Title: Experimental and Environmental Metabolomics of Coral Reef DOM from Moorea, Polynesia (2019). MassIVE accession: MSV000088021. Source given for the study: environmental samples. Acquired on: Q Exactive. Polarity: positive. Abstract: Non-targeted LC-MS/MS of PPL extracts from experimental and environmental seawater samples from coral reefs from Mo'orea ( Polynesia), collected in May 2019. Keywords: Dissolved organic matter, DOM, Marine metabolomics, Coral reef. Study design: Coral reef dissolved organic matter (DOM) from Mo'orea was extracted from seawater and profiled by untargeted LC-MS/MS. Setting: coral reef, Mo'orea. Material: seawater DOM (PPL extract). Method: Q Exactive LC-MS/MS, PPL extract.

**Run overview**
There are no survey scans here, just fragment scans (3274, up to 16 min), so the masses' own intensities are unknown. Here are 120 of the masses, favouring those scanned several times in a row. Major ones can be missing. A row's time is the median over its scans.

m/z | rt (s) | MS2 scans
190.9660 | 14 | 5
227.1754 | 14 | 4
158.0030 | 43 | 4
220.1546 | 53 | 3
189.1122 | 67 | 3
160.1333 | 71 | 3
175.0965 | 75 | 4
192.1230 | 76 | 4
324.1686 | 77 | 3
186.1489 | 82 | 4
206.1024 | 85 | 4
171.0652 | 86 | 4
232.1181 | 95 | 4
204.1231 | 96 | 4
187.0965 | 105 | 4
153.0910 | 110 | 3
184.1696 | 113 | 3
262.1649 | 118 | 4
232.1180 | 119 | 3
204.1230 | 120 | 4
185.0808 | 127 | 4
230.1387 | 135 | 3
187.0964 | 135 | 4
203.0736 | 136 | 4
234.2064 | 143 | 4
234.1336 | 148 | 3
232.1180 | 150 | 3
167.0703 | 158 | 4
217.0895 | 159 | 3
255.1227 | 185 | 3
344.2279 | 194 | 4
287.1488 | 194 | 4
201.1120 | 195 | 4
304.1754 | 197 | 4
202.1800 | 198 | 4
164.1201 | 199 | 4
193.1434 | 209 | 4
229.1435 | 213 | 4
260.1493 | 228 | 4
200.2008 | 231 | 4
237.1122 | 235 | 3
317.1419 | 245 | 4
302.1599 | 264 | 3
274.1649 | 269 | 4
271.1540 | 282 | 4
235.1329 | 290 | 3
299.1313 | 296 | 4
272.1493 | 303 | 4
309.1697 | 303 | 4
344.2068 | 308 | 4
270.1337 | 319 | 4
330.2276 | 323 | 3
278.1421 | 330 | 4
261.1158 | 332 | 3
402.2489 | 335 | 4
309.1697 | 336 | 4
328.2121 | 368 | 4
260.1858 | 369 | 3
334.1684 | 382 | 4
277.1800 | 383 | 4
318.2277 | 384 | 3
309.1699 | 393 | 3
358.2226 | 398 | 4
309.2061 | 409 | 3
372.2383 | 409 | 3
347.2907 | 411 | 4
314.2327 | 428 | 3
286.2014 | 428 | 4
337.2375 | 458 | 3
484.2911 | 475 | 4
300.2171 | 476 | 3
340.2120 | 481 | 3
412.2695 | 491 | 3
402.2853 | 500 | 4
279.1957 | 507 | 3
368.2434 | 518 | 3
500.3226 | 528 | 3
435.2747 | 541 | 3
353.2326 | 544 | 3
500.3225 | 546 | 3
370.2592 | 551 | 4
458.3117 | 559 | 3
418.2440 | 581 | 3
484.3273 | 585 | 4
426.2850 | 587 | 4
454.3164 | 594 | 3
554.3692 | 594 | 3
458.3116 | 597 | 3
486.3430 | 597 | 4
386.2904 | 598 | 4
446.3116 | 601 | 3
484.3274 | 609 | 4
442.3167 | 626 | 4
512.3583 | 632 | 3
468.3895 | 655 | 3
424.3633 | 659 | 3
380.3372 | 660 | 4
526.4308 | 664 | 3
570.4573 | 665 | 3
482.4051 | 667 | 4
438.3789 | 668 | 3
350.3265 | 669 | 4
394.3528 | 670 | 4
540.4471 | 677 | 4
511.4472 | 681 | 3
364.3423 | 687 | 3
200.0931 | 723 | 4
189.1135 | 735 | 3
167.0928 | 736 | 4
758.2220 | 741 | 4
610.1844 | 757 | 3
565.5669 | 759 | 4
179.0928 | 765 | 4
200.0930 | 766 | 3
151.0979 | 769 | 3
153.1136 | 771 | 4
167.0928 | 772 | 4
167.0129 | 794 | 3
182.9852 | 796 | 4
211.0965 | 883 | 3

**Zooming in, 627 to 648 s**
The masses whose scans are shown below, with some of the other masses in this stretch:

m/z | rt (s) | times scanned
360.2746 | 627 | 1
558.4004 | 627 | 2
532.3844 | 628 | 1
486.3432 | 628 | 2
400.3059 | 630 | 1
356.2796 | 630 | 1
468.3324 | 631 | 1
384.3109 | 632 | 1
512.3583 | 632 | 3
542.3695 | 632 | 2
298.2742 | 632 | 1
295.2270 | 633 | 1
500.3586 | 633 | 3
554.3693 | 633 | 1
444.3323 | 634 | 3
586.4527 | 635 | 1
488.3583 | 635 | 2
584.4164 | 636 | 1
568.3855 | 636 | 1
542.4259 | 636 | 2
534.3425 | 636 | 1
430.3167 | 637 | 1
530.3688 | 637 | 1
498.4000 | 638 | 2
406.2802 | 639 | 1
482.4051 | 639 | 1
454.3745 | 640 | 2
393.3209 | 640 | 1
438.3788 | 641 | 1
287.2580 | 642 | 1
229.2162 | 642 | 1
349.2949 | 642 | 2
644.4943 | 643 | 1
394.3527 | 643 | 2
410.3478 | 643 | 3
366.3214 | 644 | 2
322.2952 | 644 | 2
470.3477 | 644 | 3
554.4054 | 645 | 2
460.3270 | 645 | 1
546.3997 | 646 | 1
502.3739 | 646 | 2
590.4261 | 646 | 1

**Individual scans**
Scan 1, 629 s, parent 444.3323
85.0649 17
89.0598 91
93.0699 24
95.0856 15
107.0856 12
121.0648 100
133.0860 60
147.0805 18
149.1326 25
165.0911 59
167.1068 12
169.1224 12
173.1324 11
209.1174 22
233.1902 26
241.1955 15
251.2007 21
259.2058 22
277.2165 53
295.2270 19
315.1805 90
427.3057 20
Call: [M+NH4]+ of C24H42O6, probably CC(C)(C)CC(C)(C)c1ccc(OCCOCCOCCOCCOCCO)cc1. Estimated probability 0.72. Likely class: Benzene and substituted derivatives. A better scan would help confirm this.
Candidates for C24H42O6 [M+NH4]+, with the chance of each: CC(C)(C)CC(C)(C)c1ccc(OCCOCCOCCOCCOCCO)cc1, p=72% | none of these, p=28%
Fragment ions: m/z 427.3057 C24H43O6+ (loss of NH3) | m/z 315.1805 C16H27O6+ (loss of C8H19N) | m/z 295.2270 C18H31O3+ (loss of C6H15NO3) | m/z 251.2007 C16H27O2+ (loss of C8H19NO4) | m/z 241.1955 C18H25+ | m/z 233.1902 C16H25O+ | m/z 209.1174 C12H17O3+ | m/z 173.1324 C13H17+ | m/z 169.1224 C10H17O2+ | m/z 149.1326 C11H17+ | m/z 147.0805 C10H11O+ | m/z 107.0856 C8H11+ | m/z 95.0856 C7H11+ | m/z 93.0699 C7H9+ | m/z 85.0649 C5H9O+

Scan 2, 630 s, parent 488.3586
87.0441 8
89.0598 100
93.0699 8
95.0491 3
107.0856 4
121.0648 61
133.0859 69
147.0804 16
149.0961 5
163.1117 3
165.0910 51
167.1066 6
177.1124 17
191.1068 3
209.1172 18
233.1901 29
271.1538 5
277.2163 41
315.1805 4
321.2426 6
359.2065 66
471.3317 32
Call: [M+NH4]+ of C26H46O7, probably CC(C)(C)CC(C)(C)c1ccc(OCCOCCOCCOCCOCCOCCO)cc1. Estimated probability 0.77. Likely class: Benzene and substituted derivatives.
Candidates for C26H46O7 [M+NH4]+, with the chance of each: CC(C)(C)CC(C)(C)c1ccc(OCCOCCOCCOCCOCCOCCO)cc1, p=77% | none of these, p=23%
Fragment ions: m/z 471.3317 C26H47O7+ (loss of NH3) | m/z 359.2065 C18H31O7+ (loss of C8H19N) | m/z 315.1805 C16H27O6+ (loss of C10H23NO) | m/z 271.1538 C14H23O5+ | m/z 233.1901 C16H25O+ | m/z 209.1172 C12H17O3+ | m/z 147.0804 C10H11O+ | m/z 93.0699 C7H9+ | m/z 87.0441 C4H7O2+

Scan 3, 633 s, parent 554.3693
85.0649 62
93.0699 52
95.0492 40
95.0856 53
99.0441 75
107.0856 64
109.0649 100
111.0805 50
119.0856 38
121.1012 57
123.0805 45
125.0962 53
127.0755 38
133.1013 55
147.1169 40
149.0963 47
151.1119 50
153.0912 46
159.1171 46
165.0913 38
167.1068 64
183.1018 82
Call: Ion C30H52NO8+, likely [M+NH4]+ of C30H48O8; structure open. Estimated probability 0.91.
Fragment ions: m/z 183.1018 C10H15O3+ | m/z 119.0856 C9H11+ | m/z 111.0805 C7H11O+ | m/z 109.0649 C7H9O+ | m/z 107.0856 C8H11+ | m/z 99.0441 C5H7O2+ | m/z 95.0856 C7H11+ | m/z 95.0492 C6H7O+ | m/z 93.0699 C7H9+ | m/z 85.0649 C5H9O+

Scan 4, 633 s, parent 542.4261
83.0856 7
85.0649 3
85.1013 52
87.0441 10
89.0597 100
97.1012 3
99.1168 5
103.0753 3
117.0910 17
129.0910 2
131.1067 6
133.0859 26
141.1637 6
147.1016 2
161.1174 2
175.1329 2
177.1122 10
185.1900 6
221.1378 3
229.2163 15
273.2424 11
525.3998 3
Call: Tentatively CCCCCCCCCCCOCCOCCOCCOCCOCCOCCOCCOCCO or a related isomer (C27H56O9, [M+NH4]+). Estimated probability 0.50. Likely class: Organooxygen compounds.
Fragment ions: m/z 273.2424 C16H33O3+ | m/z 229.2163 C14H29O2+ | m/z 185.1900 C12H25O+ | m/z 177.1122 C8H17O4+ | m/z 141.1637 C10H21+ | m/z 131.1067 C7H15O2+ | m/z 117.0910 C6H13O2+ | m/z 99.1168 C7H15+ | m/z 89.0597 C4H9O2+ | m/z 87.0441 C4H7O2+ | m/z 85.1013 C6H13+ | m/z 83.0856 C6H11+

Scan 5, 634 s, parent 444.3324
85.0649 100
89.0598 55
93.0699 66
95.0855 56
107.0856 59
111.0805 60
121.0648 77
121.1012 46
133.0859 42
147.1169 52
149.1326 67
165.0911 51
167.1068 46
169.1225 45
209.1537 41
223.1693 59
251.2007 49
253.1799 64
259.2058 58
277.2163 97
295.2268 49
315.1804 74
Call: [M+NH4]+ of C24H42O6, probably CC(C)(C)CC(C)(C)c1ccc(OCCOCCOCCOCCOCCO)cc1. Estimated probability 0.71. Likely class: Benzene and substituted derivatives. A better scan would help confirm this.
Candidates for C24H42O6 [M+NH4]+, with the chance of each: CC(C)(C)CC(C)(C)c1ccc(OCCOCCOCCOCCOCCO)cc1, p=71% | none of these, p=29%
Fragment ions: m/z 315.1804 C16H27O6+ (loss of C8H19N) | m/z 295.2268 C18H31O3+ (loss of C6H15NO3) | m/z 253.1799 C15H25O3+ (loss of C9H21NO3) | m/z 251.2007 C16H27O2+ (loss of C8H19NO4) | m/z 223.1693 C14H23O2+ | m/z 209.1537 C13H21O2+ | m/z 169.1225 C10H17O2+ | m/z 149.1326 C11H17+ | m/z 111.0805 C7H11O+ | m/z 107.0856 C8H11+ | m/z 95.0855 C7H11+ | m/z 93.0699 C7H9+ | m/z 85.0649 C5H9O+

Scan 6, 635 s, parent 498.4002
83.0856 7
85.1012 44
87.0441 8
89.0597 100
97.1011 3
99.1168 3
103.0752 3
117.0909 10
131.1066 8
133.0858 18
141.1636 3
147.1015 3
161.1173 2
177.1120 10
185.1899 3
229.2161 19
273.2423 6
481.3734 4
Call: Tentatively CCCCCCCCCCCOCCOCCOCCOCCOCCOCCOCCO or a related isomer (C25H52O8, [M+NH4]+). Estimated probability 0.51. Likely class: Organooxygen compounds.
Fragment ions: m/z 481.3734 C25H53O8+ (loss of NH3) | m/z 273.2423 C16H33O3+ | m/z 229.2161 C14H29O2+ | m/z 177.1120 C8H17O4+ | m/z 131.1066 C7H15O2+ | m/z 117.0909 C6H13O2+ | m/z 89.0597 C4H9O2+ | m/z 87.0441 C4H7O2+ | m/z 85.1012 C6H13+ | m/z 83.0856 C6H11+

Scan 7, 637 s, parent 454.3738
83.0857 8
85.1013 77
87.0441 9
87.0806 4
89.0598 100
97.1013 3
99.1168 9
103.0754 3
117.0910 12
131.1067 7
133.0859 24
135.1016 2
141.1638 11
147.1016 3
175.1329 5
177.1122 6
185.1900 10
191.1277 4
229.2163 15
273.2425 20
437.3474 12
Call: Tentatively CCCCCCCCCCCOCCOCCOCCOCCOCCOCCO or a related isomer (C23H48O7, [M+NH4]+). Estimated probability 0.51. Likely class: Organooxygen compounds.
Fragment ions: m/z 437.3474 C23H49O7+ (loss of NH3) | m/z 229.2163 C14H29O2+ | m/z 185.1900 C12H25O+ | m/z 177.1122 C8H17O4+ | m/z 175.1329 C9H19O3+ | m/z 141.1638 C10H21+ | m/z 131.1067 C7H15O2+ | m/z 117.0910 C6H13O2+ | m/z 99.1168 C7H15+ | m/z 89.0598 C4H9O2+ | m/z 87.0441 C4H7O2+ | m/z 85.1013 C6H13+ | m/z 83.0857 C6H11+

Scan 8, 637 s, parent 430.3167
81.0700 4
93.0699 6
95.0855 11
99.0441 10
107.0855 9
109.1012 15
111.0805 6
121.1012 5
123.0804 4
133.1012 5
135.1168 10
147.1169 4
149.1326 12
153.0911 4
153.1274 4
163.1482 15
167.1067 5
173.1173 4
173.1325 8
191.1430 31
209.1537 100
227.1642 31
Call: Ion C23H44NO6+, likely [M+NH4]+ of C23H40O6; structure open. Estimated probability 0.96.
Fragment ions: m/z 227.1642 C13H23O3+ | m/z 209.1537 C13H21O2+ | m/z 191.1430 C13H19O+ | m/z 173.1325 C13H17+ | m/z 163.1482 C12H19+ | m/z 153.1274 C10H17O+ | m/z 149.1326 C11H17+ | m/z 135.1168 C10H15+ | m/z 111.0805 C7H11O+ | m/z 109.1012 C8H13+ | m/z 107.0855 C8H11+ | m/z 99.0441 C5H7O2+ | m/z 95.0855 C7H11+ | m/z 93.0699 C7H9+ | m/z 81.0700 C6H9+

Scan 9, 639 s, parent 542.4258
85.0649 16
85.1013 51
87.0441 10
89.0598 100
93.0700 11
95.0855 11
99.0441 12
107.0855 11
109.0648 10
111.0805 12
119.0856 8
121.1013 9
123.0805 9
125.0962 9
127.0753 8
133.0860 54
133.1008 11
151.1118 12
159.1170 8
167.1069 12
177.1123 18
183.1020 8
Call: Ion C27H60NO9+, likely [M+NH4]+ of C27H56O9; structure open. Estimated probability 0.91. Likely class: Organooxygen compounds. A better scan would help confirm this.
Candidates for C27H56O9 [M+NH4]+, with the chance of each: CCCCCCCCCCCOCCOCCOCCOCCOCCOCCOCCOCCO, p=16% | CCCCCCCCCC(C)OCCOCCOCCOCCOCCOCCOCCOCCO (in silico), p=9% | CCCCCCCCC(CC)OCCOCCOCCOCCOCCOCCOCCOCCO (in silico), p=4% | none of these, p=71%
Fragment ions: m/z 183.1020 C10H15O3+ | m/z 177.1123 C8H17O4+ | m/z 119.0856 C9H11+ | m/z 111.0805 C7H11O+ | m/z 109.0648 C7H9O+ | m/z 107.0855 C8H11+ | m/z 99.0441 C5H7O2+ | m/z 95.0855 C7H11+ | m/z 93.0700 C7H9+ | m/z 89.0598 C4H9O2+ | m/z 87.0441 C4H7O2+ | m/z 85.1013 C6H13+ | m/z 85.0649 C5H9O+

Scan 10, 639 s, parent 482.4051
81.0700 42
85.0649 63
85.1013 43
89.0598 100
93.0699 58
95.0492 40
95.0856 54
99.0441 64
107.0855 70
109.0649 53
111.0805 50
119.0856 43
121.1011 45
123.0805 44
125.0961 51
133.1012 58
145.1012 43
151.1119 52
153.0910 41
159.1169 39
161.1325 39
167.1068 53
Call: Ion C25H56NO7+, likely [M+NH4]+ of C25H52O7; structure open. A better scan would help confirm this. Estimated probability 0.78.
Candidates for C25H52O7 [M+NH4]+, with the chance of each: CCCCCCCCCCCCCOCCOCCOCCOCCOCCOCCO, p=9% | CCCCCCCCCCCC(C)OCCOCCOCCOCCOCCOCCO (in silico), p=5% | none of these, p=86%
Fragment ions: m/z 161.1325 C12H17+ | m/z 119.0856 C9H11+ | m/z 111.0805 C7H11O+ | m/z 109.0649 C7H9O+ | m/z 107.0855 C8H11+ | m/z 99.0441 C5H7O2+ | m/z 95.0856 C7H11+ | m/z 95.0492 C6H7O+ | m/z 93.0699 C7H9+ | m/z 85.1013 C6H13+ | m/z 85.0649 C5H9O+ | m/z 81.0700 C6H9+

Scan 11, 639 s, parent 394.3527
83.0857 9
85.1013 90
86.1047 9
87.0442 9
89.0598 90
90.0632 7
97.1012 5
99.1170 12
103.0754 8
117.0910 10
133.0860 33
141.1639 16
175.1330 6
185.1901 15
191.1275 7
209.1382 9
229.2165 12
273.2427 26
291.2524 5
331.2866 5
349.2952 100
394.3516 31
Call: Ion C21H48NO5+, likely [M+NH4]+ of C21H44O5; structure open. A better scan would help confirm this. Estimated probability 0.84.
Fragment ions: m/z 394.3516 precursor | m/z 349.2952 C19H41O5+ (loss of C2H7N) | m/z 291.2524 C16H35O4+ (loss of C5H13NO) | m/z 209.1382 C9H21O5+ (loss of C12H27N) | m/z 191.1275 C9H19O4+ | m/z 185.1901 C12H25O+ | m/z 175.1330 C9H19O3+ | m/z 141.1639 C10H21+ | m/z 117.0910 C6H13O2+ | m/z 103.0754 C5H11O2+ | m/z 99.1170 C7H15+ | m/z 97.1012 C7H13+ | m/z 87.0442 C4H7O2+ | m/z 85.1013 C6H13+ | m/z 83.0857 C6H11+

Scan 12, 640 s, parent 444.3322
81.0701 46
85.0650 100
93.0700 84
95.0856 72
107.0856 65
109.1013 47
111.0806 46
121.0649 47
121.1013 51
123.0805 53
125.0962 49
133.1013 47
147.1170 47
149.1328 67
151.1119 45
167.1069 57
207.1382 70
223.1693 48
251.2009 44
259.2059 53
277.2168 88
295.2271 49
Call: Best ion formula, uncertain: C24H46NO6+. Estimated probability 0.53.
Fragment ions: m/z 295.2271 C18H31O3+ (loss of C6H15NO3) | m/z 251.2009 C16H27O2+ (loss of C8H19NO4) | m/z 223.1693 C14H23O2+ | m/z 207.1382 C13H19O2+ | m/z 149.1328 C11H17+ | m/z 111.0806 C7H11O+ | m/z 109.1013 C8H13+ | m/z 107.0856 C8H11+ | m/z 95.0856 C7H11+ | m/z 93.0700 C7H9+ | m/z 85.0650 C5H9O+ | m/z 81.0701 C6H9+

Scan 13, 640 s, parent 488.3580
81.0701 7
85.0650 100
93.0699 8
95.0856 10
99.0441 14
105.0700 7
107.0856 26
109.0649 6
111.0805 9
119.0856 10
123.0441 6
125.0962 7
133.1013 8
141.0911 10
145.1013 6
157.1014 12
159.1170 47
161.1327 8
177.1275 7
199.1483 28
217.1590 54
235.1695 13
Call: Ion C26H50NO7+, likely [M+NH4]+ of C26H46O7; structure open. Estimated probability 0.82.
Fragment ions: m/z 235.1695 C15H23O2+ | m/z 217.1590 C15H21O+ | m/z 199.1483 C15H19+ | m/z 177.1275 C12H17O+ | m/z 161.1327 C12H17+ | m/z 157.1014 C12H13+ | m/z 141.0911 C8H13O2+ | m/z 123.0441 C7H7O2+ | m/z 119.0856 C9H11+ | m/z 111.0805 C7H11O+ | m/z 109.0649 C7H9O+ | m/z 107.0856 C8H11+ | m/z 105.0700 C8H9+ | m/z 99.0441 C5H7O2+ | m/z 95.0856 C7H11+ | m/z 93.0699 C7H9+ | m/z 85.0650 C5H9O+ | m/z 81.0701 C6H9+

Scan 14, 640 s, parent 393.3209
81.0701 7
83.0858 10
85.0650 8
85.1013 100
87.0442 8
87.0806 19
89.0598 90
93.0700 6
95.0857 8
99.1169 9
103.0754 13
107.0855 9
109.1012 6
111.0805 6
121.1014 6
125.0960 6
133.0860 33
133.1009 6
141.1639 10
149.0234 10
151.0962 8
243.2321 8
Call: Ion C21H45O6+, likely [M+H]+ of C21H44O6; structure open. Estimated probability 0.95. Likely class: Organooxygen compounds.
Fragment ions: m/z 243.2321 C15H31O2+ (loss of C6H14O4) | m/z 141.1639 C10H21+ | m/z 111.0805 C7H11O+ | m/z 109.1012 C8H13+ | m/z 107.0855 C8H11+ | m/z 103.0754 C5H11O2+ | m/z 99.1169 C7H15+ | m/z 95.0857 C7H11+ | m/z 93.0700 C7H9+ | m/z 87.0806 C5H11O+ | m/z 87.0442 C4H7O2+ | m/z 85.1013 C6H13+ | m/z 85.0650 C5H9O+ | m/z 83.0858 C6H11+ | m/z 81.0701 C6H9+

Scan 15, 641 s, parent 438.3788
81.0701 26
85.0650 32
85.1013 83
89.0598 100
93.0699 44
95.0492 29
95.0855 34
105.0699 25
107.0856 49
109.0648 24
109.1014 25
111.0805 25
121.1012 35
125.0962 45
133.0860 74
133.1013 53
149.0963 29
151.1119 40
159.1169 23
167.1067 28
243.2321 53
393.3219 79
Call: Ion C23H52NO6+, likely [M+NH4]+ of C23H48O6; structure open. A better scan would help confirm this. Estimated probability 0.70.
Fragment ions: m/z 393.3219 C21H45O6+ (loss of C2H7N) | m/z 111.0805 C7H11O+ | m/z 109.1014 C8H13+ | m/z 109.0648 C7H9O+ | m/z 107.0856 C8H11+ | m/z 105.0699 C8H9+ | m/z 95.0855 C7H11+ | m/z 95.0492 C6H7O+ | m/z 93.0699 C7H9+ | m/z 85.1013 C6H13+ | m/z 85.0650 C5H9O+ | m/z 81.0701 C6H9+

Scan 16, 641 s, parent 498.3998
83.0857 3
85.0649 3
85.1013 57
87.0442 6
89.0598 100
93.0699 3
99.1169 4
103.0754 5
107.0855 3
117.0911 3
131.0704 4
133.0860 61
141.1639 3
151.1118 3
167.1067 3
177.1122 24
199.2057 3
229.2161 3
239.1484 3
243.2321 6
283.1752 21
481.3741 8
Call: Ion C25H56NO8+, likely [M+NH4]+ of C25H52O8; structure open. Estimated probability 0.95. Likely class: Organooxygen compounds.
Fragment ions: m/z 481.3741 C25H53O8+ (loss of NH3) | m/z 283.1752 C12H27O7+ | m/z 243.2321 C15H31O2+ | m/z 177.1122 C8H17O4+ | m/z 103.0754 C5H11O2+ | m/z 99.1169 C7H15+ | m/z 89.0598 C4H9O2+ | m/z 87.0442 C4H7O2+ | m/z 85.1013 C6H13+

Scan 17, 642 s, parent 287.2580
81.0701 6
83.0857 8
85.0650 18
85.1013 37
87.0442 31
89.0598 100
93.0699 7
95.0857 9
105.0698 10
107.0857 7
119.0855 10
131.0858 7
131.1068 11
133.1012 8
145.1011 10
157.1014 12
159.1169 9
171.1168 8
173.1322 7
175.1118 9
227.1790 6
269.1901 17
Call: Ion C17H35O3+, likely [M+H]+ of C17H34O3; structure open. Estimated probability 0.86.
Fragment ions: m/z 131.1068 C7H15O2+ (loss of C10H20O) | m/z 119.0855 C9H11+ | m/z 107.0857 C8H11+ | m/z 105.0698 C8H9+ | m/z 95.0857 C7H11+ | m/z 93.0699 C7H9+ | m/z 87.0442 C4H7O2+ | m/z 85.1013 C6H13+ | m/z 85.0650 C5H9O+ | m/z 83.0857 C6H11+ | m/z 81.0701 C6H9+

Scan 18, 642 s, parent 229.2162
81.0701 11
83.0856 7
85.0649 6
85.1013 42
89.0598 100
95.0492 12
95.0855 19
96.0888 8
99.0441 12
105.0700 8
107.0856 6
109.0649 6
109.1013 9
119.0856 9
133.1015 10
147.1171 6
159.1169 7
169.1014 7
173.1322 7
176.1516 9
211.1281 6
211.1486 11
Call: Ion C14H29O2+, likely [M+H]+ of C14H28O2; structure open. Estimated probability 0.95. Likely class: Fatty Acyls.
Candidates for C14H28O2 [M+H]+, with the chance of each: Decyl butyrate, CCCCCCCCCCOC(=O)CCC, p=9% | Decyl isobutyrate, CCCCCCCCCCOC(=O)C(C)C, p=7% | none of these, p=84%
Fragment ions: m/z 109.1013 C8H13+ | m/z 107.0856 C8H11+ | m/z 95.0855 C7H11+ | m/z 85.1013 C6H13+ (loss of C8H16O2) | m/z 85.0649 C5H9O+ (loss of C9H20O) | m/z 83.0856 C6H11+ (loss of C8H18O2) | m/z 81.0701 C6H9+

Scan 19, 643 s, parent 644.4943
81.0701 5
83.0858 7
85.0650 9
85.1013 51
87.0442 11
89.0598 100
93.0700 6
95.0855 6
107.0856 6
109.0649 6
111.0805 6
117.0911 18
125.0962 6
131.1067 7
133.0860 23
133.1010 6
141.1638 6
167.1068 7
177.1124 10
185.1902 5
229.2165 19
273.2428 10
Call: Tentatively CCCCCCCCCCCCOCCOCCOCCOCCOCCOCCOCCOCCOCCOCCO or a related isomer (C32H66O11, [M+NH4]+). Estimated probability 0.52. Likely class: Organooxygen compounds.
Fragment ions: m/z 273.2428 C16H33O3+ | m/z 229.2165 C14H29O2+ | m/z 185.1902 C12H25O+ | m/z 177.1124 C8H17O4+ | m/z 141.1638 C10H21+ | m/z 131.1067 C7H15O2+ | m/z 117.0911 C6H13O2+ | m/z 111.0805 C7H11O+ | m/z 109.0649 C7H9O+ | m/z 107.0856 C8H11+ | m/z 95.0855 C7H11+ | m/z 93.0700 C7H9+ | m/z 89.0598 C4H9O2+ | m/z 87.0442 C4H7O2+ | m/z 85.1013 C6H13+ | m/z 85.0650 C5H9O+ | m/z 83.0858 C6H11+ | m/z 81.0701 C6H9+

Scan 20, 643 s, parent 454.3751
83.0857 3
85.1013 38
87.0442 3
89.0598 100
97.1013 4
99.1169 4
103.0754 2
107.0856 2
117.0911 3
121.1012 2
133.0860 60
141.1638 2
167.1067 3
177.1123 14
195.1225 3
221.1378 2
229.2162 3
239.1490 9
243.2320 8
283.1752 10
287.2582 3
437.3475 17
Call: Tentatively CCCCCCCCCCCOCCOCCOCCOCCOCCOCCO or a related isomer (C23H48O7, [M+NH4]+). Estimated probability 0.66. Likely class: Organooxygen compounds.
Fragment ions: m/z 437.3475 C23H49O7+ (loss of NH3) | m/z 283.1752 C12H27O7+ (loss of C11H25N) | m/z 243.2320 C15H31O2+ | m/z 239.1490 C10H23O6+ | m/z 177.1123 C8H17O4+ | m/z 97.1013 C7H13+ | m/z 89.0598 C4H9O2+ | m/z 85.1013 C6H13+

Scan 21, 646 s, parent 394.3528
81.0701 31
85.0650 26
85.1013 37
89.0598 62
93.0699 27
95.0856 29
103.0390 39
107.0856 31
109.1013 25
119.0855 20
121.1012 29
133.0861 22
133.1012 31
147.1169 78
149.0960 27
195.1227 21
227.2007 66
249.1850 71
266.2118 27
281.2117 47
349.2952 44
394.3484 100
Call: Losses from the precursor: C2H7N to 349.2952. By mass alone: 119.0855 C9H11+, 109.1013 C8H13+, 107.0856 C8H11+, 103.0390 C4H7O3+, 95.0856 C7H11+, 93.0699 C7H9+, 89.0598 C4H9O2+, 85.1013 C6H13+, 85.0650 C5H9O+, 81.0701 C6H9+. Possible markers: 89.0598 (polyethylene glycol unit).

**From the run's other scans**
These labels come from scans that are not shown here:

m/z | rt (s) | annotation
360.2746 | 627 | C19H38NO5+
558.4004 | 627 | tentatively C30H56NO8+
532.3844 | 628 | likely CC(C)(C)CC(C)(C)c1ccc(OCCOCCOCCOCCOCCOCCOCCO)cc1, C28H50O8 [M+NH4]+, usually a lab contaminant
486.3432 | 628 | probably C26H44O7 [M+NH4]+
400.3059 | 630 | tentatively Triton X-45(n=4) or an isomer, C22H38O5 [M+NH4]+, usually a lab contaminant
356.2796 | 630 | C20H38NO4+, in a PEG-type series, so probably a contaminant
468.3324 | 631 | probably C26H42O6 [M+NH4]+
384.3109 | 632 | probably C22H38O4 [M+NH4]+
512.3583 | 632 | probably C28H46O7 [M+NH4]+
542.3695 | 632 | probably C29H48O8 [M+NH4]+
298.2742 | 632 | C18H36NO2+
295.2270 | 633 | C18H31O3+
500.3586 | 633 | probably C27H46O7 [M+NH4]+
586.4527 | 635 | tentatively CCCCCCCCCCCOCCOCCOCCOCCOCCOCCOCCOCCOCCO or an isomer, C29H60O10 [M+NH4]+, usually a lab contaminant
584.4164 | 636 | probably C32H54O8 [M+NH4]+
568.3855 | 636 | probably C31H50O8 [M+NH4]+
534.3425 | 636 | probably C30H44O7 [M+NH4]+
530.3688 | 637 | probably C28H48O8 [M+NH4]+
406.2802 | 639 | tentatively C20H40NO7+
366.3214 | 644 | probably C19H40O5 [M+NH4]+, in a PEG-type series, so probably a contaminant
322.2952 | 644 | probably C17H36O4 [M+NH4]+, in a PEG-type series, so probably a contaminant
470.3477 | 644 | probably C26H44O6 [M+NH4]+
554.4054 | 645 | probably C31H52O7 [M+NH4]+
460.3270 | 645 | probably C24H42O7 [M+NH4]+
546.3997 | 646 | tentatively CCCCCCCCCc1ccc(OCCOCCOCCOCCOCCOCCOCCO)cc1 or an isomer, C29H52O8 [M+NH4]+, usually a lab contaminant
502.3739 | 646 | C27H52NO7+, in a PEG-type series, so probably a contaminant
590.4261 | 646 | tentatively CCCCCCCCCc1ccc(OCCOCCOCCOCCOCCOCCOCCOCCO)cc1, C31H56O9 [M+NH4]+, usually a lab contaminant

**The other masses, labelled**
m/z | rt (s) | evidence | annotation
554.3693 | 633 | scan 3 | probably C30H48O8 [M+NH4]+
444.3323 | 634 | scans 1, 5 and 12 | likely CC(C)(C)CC(C)(C)c1ccc(OCCOCCOCCOCCOCCO)cc1, C24H42O6 [M+NH4]+, usually a lab contaminant
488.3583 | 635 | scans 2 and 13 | likely CC(C)(C)CC(C)(C)c1ccc(OCCOCCOCCOCCOCCOCCO)cc1, C26H46O7 [M+NH4]+, usually a lab contaminant
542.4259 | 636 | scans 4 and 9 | tentatively CCCCCCCCCCCOCCOCCOCCOCCOCCOCCOCCOCCO or an isomer, C27H56O9 [M+NH4]+, usually a lab contaminant
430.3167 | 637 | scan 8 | probably C23H40O6 [M+NH4]+
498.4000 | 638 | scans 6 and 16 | tentatively CCCCCCCCCCCOCCOCCOCCOCCOCCOCCOCCO or an isomer, C25H52O8 [M+NH4]+, usually a lab contaminant
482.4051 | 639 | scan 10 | probably C25H52O7 [M+NH4]+, in a PEG-type series, so probably a contaminant
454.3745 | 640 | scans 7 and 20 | tentatively CCCCCCCCCCCOCCOCCOCCOCCOCCOCCO or an isomer, C23H48O7 [M+NH4]+, usually a lab contaminant
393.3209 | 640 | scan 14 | probably C21H44O6 [M+H]+
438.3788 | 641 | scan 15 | probably C23H48O6 [M+NH4]+, in a PEG-type series, so probably a contaminant
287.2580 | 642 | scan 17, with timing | probably [M+H-H2O]+ of the molecule that gives 322.2952 (C17H36O4), in a PEG-type series, so probably a contaminant
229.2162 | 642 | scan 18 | probably C14H28O2 [M+H]+
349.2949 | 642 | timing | probably [M+H]+ of the molecule that gives 366.3214 (C19H40O5), in a PEG-type series, so probably a contaminant
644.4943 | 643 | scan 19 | tentatively CCCCCCCCCCCCOCCOCCOCCOCCOCCOCCOCCOCCOCCOCCO or an isomer, C32H66O11 [M+NH4]+, usually a lab contaminant
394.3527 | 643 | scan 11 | probably C21H44O5 [M+NH4]+, in a PEG-type series, so probably a contaminant
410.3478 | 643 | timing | probably [M+NH4]+ of the molecule that gives 393.3209 (C21H44O6)

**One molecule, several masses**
- At 640 s, 2 masses probably come from one molecule, C21H44O6: 393.3209 [M+H]+ and 410.3478 [M+NH4]+.
- At 644 s, 2 masses probably come from one molecule, C19H40O5, in a PEG-type series, so probably a contaminant: 366.3214 [M+NH4]+ and 349.2949 [M+H]+.
- At 644 s, 2 masses probably come from one molecule, C17H36O4, in a PEG-type series, so probably a contaminant: 322.2952 [M+NH4]+ and 287.2580 [M+H-H2O]+.